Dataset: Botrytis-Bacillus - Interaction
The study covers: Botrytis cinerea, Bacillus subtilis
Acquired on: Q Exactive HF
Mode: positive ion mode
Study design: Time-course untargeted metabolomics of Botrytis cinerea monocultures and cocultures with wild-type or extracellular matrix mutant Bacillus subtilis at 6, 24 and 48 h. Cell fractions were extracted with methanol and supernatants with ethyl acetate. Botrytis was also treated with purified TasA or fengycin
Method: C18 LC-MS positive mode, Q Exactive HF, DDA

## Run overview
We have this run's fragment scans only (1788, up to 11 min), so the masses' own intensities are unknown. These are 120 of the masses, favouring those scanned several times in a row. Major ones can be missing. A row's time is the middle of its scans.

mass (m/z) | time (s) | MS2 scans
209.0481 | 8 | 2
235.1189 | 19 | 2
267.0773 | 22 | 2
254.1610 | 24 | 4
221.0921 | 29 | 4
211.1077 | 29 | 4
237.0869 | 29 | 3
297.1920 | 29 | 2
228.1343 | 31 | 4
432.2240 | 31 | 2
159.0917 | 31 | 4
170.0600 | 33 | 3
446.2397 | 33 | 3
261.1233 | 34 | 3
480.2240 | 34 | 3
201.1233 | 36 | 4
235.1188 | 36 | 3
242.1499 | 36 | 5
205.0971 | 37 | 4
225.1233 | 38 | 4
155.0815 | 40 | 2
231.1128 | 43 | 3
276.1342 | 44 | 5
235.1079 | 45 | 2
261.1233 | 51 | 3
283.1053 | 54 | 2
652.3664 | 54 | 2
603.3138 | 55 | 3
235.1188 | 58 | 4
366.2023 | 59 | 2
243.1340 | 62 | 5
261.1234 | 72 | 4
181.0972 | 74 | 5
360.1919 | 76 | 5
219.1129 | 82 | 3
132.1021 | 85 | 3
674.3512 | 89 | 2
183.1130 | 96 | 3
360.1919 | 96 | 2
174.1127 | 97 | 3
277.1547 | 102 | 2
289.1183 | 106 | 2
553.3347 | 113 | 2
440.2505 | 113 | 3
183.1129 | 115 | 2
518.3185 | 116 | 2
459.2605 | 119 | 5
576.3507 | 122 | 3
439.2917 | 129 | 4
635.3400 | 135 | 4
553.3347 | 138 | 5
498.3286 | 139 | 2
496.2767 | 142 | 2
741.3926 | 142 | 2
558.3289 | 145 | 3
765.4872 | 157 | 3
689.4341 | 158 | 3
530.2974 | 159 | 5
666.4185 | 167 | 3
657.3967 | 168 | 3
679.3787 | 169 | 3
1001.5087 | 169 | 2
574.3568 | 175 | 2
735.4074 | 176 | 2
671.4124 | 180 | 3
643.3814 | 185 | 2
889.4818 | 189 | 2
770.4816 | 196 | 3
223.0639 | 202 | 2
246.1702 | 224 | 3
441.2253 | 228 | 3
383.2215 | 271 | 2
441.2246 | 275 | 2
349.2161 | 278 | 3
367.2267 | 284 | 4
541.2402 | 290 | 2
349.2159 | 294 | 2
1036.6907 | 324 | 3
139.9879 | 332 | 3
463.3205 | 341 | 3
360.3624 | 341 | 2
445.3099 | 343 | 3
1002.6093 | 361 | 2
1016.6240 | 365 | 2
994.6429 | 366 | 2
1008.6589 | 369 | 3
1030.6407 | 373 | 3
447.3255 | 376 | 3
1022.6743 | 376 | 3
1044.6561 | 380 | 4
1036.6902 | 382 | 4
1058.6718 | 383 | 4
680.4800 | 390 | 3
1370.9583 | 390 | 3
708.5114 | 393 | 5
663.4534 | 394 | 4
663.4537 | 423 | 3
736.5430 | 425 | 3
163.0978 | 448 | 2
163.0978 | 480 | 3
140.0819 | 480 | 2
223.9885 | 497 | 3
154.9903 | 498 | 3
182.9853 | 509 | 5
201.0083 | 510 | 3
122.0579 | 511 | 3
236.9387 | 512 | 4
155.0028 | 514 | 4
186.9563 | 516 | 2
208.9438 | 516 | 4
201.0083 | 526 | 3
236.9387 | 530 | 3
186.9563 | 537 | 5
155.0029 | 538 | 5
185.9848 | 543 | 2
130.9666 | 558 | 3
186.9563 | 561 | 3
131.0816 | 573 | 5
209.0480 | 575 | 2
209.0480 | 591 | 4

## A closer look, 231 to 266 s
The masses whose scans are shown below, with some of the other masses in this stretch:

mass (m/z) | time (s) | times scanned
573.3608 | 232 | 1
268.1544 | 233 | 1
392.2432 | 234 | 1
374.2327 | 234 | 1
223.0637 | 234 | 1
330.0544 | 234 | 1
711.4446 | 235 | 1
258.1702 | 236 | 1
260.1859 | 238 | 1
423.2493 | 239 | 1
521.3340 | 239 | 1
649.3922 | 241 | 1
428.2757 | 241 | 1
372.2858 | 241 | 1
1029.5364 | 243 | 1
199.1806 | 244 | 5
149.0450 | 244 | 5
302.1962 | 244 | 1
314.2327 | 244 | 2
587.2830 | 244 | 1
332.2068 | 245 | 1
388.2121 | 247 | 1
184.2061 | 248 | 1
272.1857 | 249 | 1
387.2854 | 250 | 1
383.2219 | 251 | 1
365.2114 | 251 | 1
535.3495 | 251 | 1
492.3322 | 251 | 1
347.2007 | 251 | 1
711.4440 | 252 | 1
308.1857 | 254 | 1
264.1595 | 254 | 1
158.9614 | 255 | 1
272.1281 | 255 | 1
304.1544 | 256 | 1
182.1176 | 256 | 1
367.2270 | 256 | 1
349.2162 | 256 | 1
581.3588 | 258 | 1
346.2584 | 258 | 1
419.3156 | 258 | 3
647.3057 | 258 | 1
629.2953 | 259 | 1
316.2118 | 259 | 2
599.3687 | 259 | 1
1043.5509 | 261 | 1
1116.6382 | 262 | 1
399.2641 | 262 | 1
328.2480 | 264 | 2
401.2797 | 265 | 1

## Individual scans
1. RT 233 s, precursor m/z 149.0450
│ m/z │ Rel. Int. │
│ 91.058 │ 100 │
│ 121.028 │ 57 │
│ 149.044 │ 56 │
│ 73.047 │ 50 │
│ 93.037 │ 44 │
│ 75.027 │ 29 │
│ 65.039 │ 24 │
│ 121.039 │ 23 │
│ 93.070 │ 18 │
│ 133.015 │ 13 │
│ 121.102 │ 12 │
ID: Tentative composition C5H9O5+. A better scan would help confirm this. Some main peaks are unassigned, so the spectrum may be mixed.

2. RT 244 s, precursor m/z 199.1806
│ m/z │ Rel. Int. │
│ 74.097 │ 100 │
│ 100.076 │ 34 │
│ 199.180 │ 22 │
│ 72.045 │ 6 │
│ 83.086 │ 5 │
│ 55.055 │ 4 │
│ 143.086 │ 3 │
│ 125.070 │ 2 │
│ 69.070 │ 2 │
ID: C11H23N2O+; most likely C11H22N2O as [M+H]+. No structure assigned. Estimated probability 0.96. Class: Organic carbonic acids and derivatives.
Possible structures for C11H22N2O [M+H]+ (probability):
  3-cyclohexyl-1,1-diethylurea, CCN(CC)C(=O)NC1CCCCC1: 0.20
  none of these: 0.80
Assigned peaks:
  199.180: C11H23N2O+ (precursor)
  100.076: C5H10NO+ (loss of C6H13N)
  83.086: C6H11+
  74.097: C4H12N+
  72.045: C3H6NO+
  55.055: C4H7+

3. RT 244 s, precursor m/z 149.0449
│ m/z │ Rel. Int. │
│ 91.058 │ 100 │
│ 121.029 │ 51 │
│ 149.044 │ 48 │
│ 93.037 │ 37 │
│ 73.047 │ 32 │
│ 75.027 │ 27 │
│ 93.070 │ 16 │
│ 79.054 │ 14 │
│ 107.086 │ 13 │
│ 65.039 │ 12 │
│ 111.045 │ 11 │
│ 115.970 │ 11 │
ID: By mass alone: 111.045 C6H7O2+, 79.054 C6H7+. No formula scored well. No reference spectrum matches.

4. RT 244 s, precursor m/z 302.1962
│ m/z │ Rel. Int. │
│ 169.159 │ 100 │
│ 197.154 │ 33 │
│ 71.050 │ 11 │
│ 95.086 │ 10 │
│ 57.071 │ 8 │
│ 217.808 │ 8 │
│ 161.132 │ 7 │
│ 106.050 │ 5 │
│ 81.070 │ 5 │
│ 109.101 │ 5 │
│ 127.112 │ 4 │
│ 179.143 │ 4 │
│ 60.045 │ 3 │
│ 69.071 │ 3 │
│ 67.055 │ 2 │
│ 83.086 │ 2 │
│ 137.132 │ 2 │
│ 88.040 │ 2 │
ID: Ion formula C15H28NO5+; adduct and structure open. Estimated probability 1.00. Class: Carboxylic acids and derivatives.
Assigned peaks:
  197.154: C12H21O2+
  169.159: C11H21O+
  161.132: C12H17+
  127.112: C8H15O+
  109.101: C8H13+
  106.050: C3H8NO3+
  95.086: C7H11+
  81.070: C6H9+
  71.050: C4H7O+
  57.071: C4H9+

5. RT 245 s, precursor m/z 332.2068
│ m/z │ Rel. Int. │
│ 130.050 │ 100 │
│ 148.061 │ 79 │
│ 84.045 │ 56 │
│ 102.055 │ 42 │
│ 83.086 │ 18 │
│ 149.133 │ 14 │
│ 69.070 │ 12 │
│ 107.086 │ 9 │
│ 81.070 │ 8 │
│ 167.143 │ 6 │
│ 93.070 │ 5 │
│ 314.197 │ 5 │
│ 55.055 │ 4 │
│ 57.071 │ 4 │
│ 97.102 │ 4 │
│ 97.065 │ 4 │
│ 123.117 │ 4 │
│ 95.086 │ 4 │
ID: C16H30NO6+; most likely C16H29NO6 as [M+H]+. No structure assigned. Estimated probability 0.97. Class: Carboxylic acids and derivatives.
Possible structures for C16H29NO6 [M+H]+ (probability):
  3-hydroxyundecanoyl glutamic acid, CCCCCCCCC(O)CC(=O)NC(CCC(=O)O)C(=O)O (in silico): 0.12
  none of these: 0.88
Assigned peaks:
  314.197: C16H28NO5+ (loss of H2O)
  167.143: C11H19O+
  149.133: C11H17+
  148.061: C5H10NO4+
  130.050: C5H8NO3+
  107.086: C8H11+
  102.055: C4H8NO2+
  93.070: C7H9+
  84.045: C4H6NO+
  83.086: C6H11+
  81.070: C6H9+
  69.070: C5H9+
  57.071: C4H9+
  55.055: C4H7+

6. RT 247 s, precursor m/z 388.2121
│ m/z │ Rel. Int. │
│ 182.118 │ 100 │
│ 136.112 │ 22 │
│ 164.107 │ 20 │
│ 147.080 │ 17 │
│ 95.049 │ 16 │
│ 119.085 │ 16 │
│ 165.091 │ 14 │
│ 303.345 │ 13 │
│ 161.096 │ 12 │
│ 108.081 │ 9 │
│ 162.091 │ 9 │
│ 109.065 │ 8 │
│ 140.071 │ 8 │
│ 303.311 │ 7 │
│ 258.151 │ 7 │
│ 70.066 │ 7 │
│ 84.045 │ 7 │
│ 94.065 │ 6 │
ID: By mass alone: 164.107 C10H14NO+, 140.071 C7H10NO2+, 136.112 C9H14N+, 119.085 C9H11+, 109.065 C7H9O+, 108.081 C7H10N+, 95.049 C6H7O+, 94.065 C6H8N+, 84.045 C4H6NO+, 70.066 C4H8N+. No formula scored well. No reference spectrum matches.

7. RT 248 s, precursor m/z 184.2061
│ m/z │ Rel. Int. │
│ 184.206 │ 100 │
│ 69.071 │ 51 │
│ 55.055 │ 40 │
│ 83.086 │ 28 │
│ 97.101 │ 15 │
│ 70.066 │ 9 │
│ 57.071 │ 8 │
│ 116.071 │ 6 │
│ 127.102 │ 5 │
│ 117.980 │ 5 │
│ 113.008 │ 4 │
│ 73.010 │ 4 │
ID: C12H26N+; most likely C12H25N as [M+H]+. No structure assigned. Estimated probability 0.82.
Assigned peaks:
  184.206: C12H26N+ (precursor)
  97.101: C7H13+ (loss of C5H13N)
  83.086: C6H11+
  70.066: C4H8N+
  69.071: C5H9+
  57.071: C4H9+
  55.055: C4H7+

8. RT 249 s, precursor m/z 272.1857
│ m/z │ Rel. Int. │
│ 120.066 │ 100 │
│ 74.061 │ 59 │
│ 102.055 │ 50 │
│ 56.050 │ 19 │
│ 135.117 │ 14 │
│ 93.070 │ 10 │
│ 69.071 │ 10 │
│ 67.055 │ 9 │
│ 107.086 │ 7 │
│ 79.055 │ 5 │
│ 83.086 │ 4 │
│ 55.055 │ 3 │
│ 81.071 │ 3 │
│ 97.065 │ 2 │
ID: Ion formula C14H26NO4+; adduct and structure open. Estimated probability 1.00. Class: Carboxylic acids and derivatives.
Assigned peaks:
  135.117: C10H15+
  120.066: C4H10NO3+
  107.086: C8H11+
  102.055: C4H8NO2+
  93.070: C7H9+
  83.086: C6H11+
  79.055: C6H7+
  74.061: C3H8NO+
  69.071: C5H9+
  67.055: C5H7+
  56.050: C3H6N+

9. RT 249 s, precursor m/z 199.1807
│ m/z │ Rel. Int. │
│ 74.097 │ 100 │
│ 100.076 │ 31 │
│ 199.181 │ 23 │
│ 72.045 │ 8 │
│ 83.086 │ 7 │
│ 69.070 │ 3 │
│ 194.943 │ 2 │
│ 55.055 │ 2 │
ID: C11H23N2O+; most likely C11H22N2O as [M+H]+. No structure assigned. Estimated probability 0.96.
Possible structures for C11H22N2O [M+H]+ (probability):
  3-cyclohexyl-1,1-diethylurea, CCN(CC)C(=O)NC1CCCCC1: 0.20
  none of these: 0.80
Assigned peaks:
  199.181: C11H23N2O+ (precursor)
  100.076: C5H10NO+ (loss of C6H13N)
  83.086: C6H11+
  74.097: C4H12N+
  72.045: C3H6NO+

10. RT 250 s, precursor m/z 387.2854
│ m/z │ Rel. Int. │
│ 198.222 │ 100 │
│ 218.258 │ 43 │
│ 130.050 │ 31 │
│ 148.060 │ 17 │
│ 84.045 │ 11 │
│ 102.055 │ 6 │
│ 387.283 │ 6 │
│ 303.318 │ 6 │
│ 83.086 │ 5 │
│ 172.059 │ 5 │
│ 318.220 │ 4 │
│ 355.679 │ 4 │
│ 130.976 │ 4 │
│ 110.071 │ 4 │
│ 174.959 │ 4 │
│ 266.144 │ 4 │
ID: By mass alone: 130.050 C5H8NO3+, 102.055 C4H8NO2+, 84.045 C4H6NO+, 83.086 C6H11+. No formula scored well. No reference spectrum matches.

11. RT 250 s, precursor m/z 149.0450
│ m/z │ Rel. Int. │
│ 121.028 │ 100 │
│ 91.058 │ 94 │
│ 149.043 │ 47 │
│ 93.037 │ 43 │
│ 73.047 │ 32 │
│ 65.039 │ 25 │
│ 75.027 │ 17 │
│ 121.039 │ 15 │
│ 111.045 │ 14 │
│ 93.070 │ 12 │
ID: By mass alone: 111.045 C6H7O2+. No formula scored well. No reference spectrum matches.

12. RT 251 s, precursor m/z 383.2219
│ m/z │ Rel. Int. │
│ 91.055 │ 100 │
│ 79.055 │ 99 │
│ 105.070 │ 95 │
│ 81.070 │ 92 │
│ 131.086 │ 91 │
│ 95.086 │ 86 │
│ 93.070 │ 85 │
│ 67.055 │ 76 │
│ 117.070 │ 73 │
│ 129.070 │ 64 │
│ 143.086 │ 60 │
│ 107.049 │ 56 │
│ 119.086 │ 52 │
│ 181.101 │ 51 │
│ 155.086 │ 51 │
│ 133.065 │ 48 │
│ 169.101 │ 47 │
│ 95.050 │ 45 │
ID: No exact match. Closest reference: Bufalin, CC12CCC(O)CC1CCC1C2CCC2(C)C(c3ccc(=O)oc3)CCC12O ([M+H]+ 387.2530), shifted by -4.0313 (-H4). That gives C24H30O4 ([M+H]+). The link is tentative.
Assigned peaks:
  181.101: C14H13+
  169.101: C13H13+
  155.086: C12H11+
  143.086: C11H11+
  133.065: C9H9O+
  131.086: C10H11+
  129.070: C10H9+
  119.086: C9H11+
  117.070: C9H9+
  107.049: C7H7O+
  105.070: C8H9+
  95.086: C7H11+
  95.050: C6H7O+
  93.070: C7H9+
  91.055: C7H7+
  81.070: C6H9+
  79.055: C6H7+
  67.055: C5H7+

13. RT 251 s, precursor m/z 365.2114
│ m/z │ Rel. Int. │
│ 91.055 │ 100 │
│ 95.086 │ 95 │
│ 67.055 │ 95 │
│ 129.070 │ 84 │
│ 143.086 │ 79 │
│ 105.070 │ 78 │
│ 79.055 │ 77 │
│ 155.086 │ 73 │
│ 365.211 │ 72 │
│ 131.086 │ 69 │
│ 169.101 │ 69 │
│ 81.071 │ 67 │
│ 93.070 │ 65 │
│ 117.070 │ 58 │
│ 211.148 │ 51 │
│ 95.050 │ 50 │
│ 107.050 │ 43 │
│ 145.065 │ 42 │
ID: Appears at about the same time as scan 12, and the two masses fit one molecule, C24H30O4, as [M+H]+ there and [M+H-H2O]+ here. That would make the ion C24H29O3+.
Assigned peaks:
  365.211: C24H29O3+ (precursor)
  169.101: C13H13+
  155.086: C12H11+
  145.065: C10H9O+
  143.086: C11H11+
  131.086: C10H11+
  129.070: C10H9+
  117.070: C9H9+
  107.050: C7H7O+
  105.070: C8H9+
  95.086: C7H11+
  95.050: C6H7O+
  93.070: C7H9+
  91.055: C7H7+
  81.071: C6H9+
  79.055: C6H7+
  67.055: C5H7+

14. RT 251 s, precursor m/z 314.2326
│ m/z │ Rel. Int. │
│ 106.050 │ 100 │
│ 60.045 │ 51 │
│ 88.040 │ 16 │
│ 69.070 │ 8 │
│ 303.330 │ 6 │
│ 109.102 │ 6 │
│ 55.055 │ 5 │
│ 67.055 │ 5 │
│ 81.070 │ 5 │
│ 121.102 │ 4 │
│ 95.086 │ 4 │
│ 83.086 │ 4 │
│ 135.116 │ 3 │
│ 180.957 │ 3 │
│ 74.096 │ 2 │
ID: Ion formula C17H32NO4+; adduct and structure open. Estimated probability 0.99. Class: Carboxylic acids and derivatives.
Assigned peaks:
  121.102: C9H13+
  109.102: C8H13+
  106.050: C3H8NO3+
  88.040: C3H6NO2+
  81.070: C6H9+
  69.070: C5H9+
  67.055: C5H7+
  60.045: C2H6NO+
  55.055: C4H7+

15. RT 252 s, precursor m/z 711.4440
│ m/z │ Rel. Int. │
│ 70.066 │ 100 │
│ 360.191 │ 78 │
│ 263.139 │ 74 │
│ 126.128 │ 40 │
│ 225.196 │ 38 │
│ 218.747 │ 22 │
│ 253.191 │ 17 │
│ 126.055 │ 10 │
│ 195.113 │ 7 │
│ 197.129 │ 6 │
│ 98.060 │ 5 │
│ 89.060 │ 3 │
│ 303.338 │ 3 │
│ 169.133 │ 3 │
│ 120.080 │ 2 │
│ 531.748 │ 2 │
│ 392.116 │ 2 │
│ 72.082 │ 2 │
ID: By mass alone: 126.128 C8H16N+, 126.055 C6H8NO2+, 98.060 C5H8NO+, 70.066 C4H8N+. Commonly read as 70.066 (proline immonium), though other structures fit. No formula scored well. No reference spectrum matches.

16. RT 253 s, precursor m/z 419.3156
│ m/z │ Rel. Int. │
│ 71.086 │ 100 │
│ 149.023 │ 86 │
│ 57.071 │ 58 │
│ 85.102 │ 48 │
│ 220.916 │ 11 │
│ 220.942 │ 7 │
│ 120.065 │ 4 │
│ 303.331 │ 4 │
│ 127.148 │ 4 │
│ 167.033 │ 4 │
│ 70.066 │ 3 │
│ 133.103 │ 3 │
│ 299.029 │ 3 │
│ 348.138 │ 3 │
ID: C26H43O4+; most likely C26H42O4 as [M+H]+. No structure assigned. Estimated probability 0.97.
Assigned peaks:
  149.023: C8H5O3+
  127.148: C9H19+
  85.102: C6H13+
  71.086: C5H11+
  57.071: C4H9+

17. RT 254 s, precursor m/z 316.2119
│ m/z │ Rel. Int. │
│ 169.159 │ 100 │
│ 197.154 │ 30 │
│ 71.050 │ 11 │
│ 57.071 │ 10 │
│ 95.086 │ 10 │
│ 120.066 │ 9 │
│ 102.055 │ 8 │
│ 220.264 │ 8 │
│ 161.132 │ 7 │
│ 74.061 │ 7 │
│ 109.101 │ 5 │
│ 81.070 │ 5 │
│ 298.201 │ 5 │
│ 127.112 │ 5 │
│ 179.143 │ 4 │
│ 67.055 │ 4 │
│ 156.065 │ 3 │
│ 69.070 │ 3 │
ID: Ion formula C16H30NO5+; adduct and structure open. Estimated probability 1.00. Class: Carboxylic acids and derivatives.
Assigned peaks:
  298.201: C16H28NO4+ (loss of H2O)
  197.154: C12H21O2+
  179.143: C12H19O+
  169.159: C11H21O+
  161.132: C12H17+
  127.112: C8H15O+
  120.066: C4H10NO3+
  109.101: C8H13+
  102.055: C4H8NO2+
  95.086: C7H11+
  81.070: C6H9+
  74.061: C3H8NO+
  71.050: C4H7O+
  57.071: C4H9+

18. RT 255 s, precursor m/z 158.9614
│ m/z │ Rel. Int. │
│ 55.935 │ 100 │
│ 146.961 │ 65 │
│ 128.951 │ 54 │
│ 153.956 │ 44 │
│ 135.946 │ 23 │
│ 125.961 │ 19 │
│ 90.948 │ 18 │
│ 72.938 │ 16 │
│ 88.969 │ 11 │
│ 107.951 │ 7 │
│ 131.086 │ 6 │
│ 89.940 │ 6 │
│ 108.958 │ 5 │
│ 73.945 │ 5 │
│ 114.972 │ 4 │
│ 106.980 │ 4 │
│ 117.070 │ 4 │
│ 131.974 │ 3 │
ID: Reads as salt cluster ion. Estimated probability 0.80.

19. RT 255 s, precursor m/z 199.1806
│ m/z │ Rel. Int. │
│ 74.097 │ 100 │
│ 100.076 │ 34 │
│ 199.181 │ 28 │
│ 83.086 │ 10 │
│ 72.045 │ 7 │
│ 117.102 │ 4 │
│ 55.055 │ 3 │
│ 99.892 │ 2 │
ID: C11H23N2O+; most likely C11H22N2O as [M+H]+. No structure assigned. Estimated probability 0.96. Class: Organic carbonic acids and derivatives.
Possible structures for C11H22N2O [M+H]+ (probability):
  3-cyclohexyl-1,1-diethylurea, CCN(CC)C(=O)NC1CCCCC1: 0.20
  none of these: 0.80
Assigned peaks:
  199.181: C11H23N2O+ (precursor)
  117.102: C5H13N2O+ (loss of C6H10)
  100.076: C5H10NO+ (loss of C6H13N)
  83.086: C6H11+
  74.097: C4H12N+
  72.045: C3H6NO+

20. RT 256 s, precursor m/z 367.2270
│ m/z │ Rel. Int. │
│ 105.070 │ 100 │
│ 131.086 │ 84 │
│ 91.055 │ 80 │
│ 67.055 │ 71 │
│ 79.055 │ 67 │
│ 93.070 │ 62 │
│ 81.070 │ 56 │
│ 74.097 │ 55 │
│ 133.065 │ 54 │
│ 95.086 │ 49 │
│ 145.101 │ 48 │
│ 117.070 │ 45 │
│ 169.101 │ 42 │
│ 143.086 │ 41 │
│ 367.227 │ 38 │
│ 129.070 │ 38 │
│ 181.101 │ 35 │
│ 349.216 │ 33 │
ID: Ion formula C24H31O3+; adduct and structure open. Estimated probability 1.00.
Assigned peaks:
  367.227: C24H31O3+ (precursor)
  349.216: C24H29O2+ (loss of H2O)
  181.101: C14H13+
  169.101: C13H13+
  145.101: C11H13+
  143.086: C11H11+
  133.065: C9H9O+
  131.086: C10H11+
  129.070: C10H9+
  117.070: C9H9+
  105.070: C8H9+
  95.086: C7H11+
  93.070: C7H9+
  91.055: C7H7+
  81.070: C6H9+
  79.055: C6H7+
  67.055: C5H7+

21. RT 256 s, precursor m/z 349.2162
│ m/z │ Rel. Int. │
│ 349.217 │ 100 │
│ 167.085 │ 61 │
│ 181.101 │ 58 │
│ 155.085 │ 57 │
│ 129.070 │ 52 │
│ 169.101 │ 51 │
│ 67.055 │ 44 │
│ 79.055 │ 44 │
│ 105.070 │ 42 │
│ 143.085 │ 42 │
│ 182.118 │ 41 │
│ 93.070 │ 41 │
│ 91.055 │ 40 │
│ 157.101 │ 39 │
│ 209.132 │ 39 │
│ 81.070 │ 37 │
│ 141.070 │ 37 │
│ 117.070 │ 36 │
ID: Ion formula C24H29O2+; adduct and structure open. Estimated probability 0.99.
Assigned peaks:
  349.217: C24H29O2+ (precursor)
  209.132: C16H17+
  181.101: C14H13+
  169.101: C13H13+
  167.085: C13H11+
  157.101: C12H13+
  155.085: C12H11+
  143.085: C11H11+
  141.070: C11H9+
  129.070: C10H9+
  117.070: C9H9+
  105.070: C8H9+
  93.070: C7H9+
  91.055: C7H7+
  81.070: C6H9+
  79.055: C6H7+
  67.055: C5H7+

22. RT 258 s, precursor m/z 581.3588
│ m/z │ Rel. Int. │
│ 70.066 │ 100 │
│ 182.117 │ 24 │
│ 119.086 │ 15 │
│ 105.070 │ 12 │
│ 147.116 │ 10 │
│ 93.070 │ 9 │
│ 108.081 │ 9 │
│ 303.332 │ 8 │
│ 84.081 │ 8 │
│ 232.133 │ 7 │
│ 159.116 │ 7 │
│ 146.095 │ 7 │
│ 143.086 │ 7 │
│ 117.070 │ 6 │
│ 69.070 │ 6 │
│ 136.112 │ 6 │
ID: Tentative composition C34H49N2O6+. Estimated probability 0.55.
Possible structures for C34H48N2O6 [M+H]+ (probability):
  C=CC1(C)CC(OC(=O)COc2cccc(CNC(=O)C3CCCN3)c2)C2(C)C(C)CCC3(CCC(=O)C32)C(C)C1O: 0.10
  C=CC1(C)CC(OC(=O)COc2ccccc2CNC(=O)C2CCCN2)C2(C)C(C)CCC3(CCC(=O)C32)C(C)C1O: 0.06
  none of these: 0.84
Assigned peaks:
  232.133: C14H18NO2+
  182.117: C10H16NO2+
  147.116: C11H15+
  143.086: C11H11+
  136.112: C9H14N+
  119.086: C9H11+
  117.070: C9H9+
  108.081: C7H10N+
  105.070: C8H9+
  93.070: C7H9+
  84.081: C5H10N+
  70.066: C4H8N+
  69.070: C5H9+

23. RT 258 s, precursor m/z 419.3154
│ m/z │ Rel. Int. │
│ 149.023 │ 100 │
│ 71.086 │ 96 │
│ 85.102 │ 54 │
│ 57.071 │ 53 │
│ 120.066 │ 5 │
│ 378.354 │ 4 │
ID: C26H43O4+; most likely C26H42O4 as [M+H]+. No structure assigned. Estimated probability 0.98. Class: Benzene and substituted derivatives.
Assigned peaks:
  149.023: C8H5O3+
  85.102: C6H13+
  71.086: C5H11+
  57.071: C4H9+

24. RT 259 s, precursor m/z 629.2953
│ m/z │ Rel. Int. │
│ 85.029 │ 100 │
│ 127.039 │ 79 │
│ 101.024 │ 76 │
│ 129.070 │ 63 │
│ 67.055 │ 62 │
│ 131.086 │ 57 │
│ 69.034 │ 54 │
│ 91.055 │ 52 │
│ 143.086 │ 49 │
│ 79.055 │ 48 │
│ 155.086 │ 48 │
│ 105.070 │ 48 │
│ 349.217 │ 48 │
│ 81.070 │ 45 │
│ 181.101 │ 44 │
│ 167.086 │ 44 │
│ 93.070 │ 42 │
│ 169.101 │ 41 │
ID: Tentative composition C34H45O11+. Estimated probability 0.53.
Assigned peaks:
  349.217: C24H29O2+
  181.101: C14H13+
  169.101: C13H13+
  167.086: C13H11+
  155.086: C12H11+
  143.086: C11H11+
  131.086: C10H11+
  129.070: C10H9+
  127.039: C6H7O3+
  105.070: C8H9+
  101.024: C4H5O3+
  93.070: C7H9+
  91.055: C7H7+
  85.029: C4H5O2+
  81.070: C6H9+
  79.055: C6H7+
  69.034: C4H5O+
  67.055: C5H7+

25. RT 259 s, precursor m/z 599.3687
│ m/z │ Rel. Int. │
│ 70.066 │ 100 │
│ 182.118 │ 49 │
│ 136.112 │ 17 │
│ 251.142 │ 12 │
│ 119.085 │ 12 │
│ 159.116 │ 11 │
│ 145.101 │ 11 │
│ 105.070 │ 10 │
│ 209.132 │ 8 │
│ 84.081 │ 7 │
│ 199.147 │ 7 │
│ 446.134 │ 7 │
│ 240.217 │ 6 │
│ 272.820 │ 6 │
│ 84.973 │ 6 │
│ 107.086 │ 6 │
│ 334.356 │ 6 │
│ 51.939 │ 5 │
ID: Tentative composition C34H51N2O7+. Estimated probability 0.78.
Assigned peaks:
  209.132: C16H17+
  182.118: C10H16NO2+
  159.116: C12H15+
  145.101: C11H13+
  136.112: C9H14N+
  119.085: C9H11+
  107.086: C8H11+
  105.070: C8H9+
  84.081: C5H10N+
  70.066: C4H8N+

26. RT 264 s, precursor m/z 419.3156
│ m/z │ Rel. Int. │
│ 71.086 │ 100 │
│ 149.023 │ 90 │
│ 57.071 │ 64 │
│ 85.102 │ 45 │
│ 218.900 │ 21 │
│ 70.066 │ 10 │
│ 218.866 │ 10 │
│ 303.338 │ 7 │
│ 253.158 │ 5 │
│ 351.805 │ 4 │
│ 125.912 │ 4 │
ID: By mass alone: 85.102 C6H13+, 71.086 C5H11+, 70.066 C4H8N+, 57.071 C4H9+. No formula scored well. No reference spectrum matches.

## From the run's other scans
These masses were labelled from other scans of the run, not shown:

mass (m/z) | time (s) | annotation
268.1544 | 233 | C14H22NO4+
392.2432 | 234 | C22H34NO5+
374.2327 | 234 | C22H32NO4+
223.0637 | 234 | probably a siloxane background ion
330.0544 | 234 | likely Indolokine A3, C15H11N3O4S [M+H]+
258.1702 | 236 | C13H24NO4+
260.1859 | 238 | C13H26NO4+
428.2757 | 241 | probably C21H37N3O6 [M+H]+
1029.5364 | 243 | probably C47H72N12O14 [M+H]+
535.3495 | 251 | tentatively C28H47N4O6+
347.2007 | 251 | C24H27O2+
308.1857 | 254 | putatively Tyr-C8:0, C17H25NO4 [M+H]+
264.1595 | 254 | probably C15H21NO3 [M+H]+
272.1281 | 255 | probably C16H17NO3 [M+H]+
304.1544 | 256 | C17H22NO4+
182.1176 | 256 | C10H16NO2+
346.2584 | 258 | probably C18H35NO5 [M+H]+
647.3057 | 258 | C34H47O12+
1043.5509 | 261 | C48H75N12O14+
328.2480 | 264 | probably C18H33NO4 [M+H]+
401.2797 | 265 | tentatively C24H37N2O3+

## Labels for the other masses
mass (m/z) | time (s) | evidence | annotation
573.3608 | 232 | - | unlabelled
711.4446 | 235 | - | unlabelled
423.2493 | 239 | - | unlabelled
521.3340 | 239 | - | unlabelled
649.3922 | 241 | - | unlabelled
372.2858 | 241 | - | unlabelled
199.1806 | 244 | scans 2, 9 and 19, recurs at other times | probably C11H22N2O [M+H]+ (perhaps background, or a peak's tail)
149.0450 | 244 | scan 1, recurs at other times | tentatively C5H9O5+ (the spectrum may be mixed) (perhaps background, or a peak's tail)
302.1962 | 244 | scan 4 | C15H28NO5+
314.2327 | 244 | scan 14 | C17H32NO4+
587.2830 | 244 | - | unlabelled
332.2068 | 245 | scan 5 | probably C16H29NO6 [M+H]+
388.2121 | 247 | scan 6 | unlabelled
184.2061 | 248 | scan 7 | probably C12H25N [M+H]+
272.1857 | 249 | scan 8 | C14H26NO4+
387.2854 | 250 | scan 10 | unlabelled
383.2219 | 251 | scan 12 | probably C24H30O4 [M+H]+
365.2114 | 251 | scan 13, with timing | probably [M+H-H2O]+ of the molecule that gives 383.2219 (C24H30O4)
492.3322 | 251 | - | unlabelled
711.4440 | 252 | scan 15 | unlabelled
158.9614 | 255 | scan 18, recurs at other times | probably a salt cluster ion (perhaps background, or a peak's tail)
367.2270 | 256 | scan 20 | C24H31O3+
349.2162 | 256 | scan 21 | C24H29O2+
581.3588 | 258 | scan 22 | tentatively C34H49N2O6+
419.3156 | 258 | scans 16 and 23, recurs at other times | probably C26H42O4 [M+H]+ (perhaps background, or a peak's tail)
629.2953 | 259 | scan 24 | tentatively C34H45O11+
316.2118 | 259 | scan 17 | C16H30NO5+
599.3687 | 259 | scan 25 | tentatively C34H51N2O7+
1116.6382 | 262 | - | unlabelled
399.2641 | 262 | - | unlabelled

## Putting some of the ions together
- At 251 s, 2 masses probably come from one molecule, C24H30O4: 383.2219 [M+H]+ and 365.2114 [M+H-H2O]+.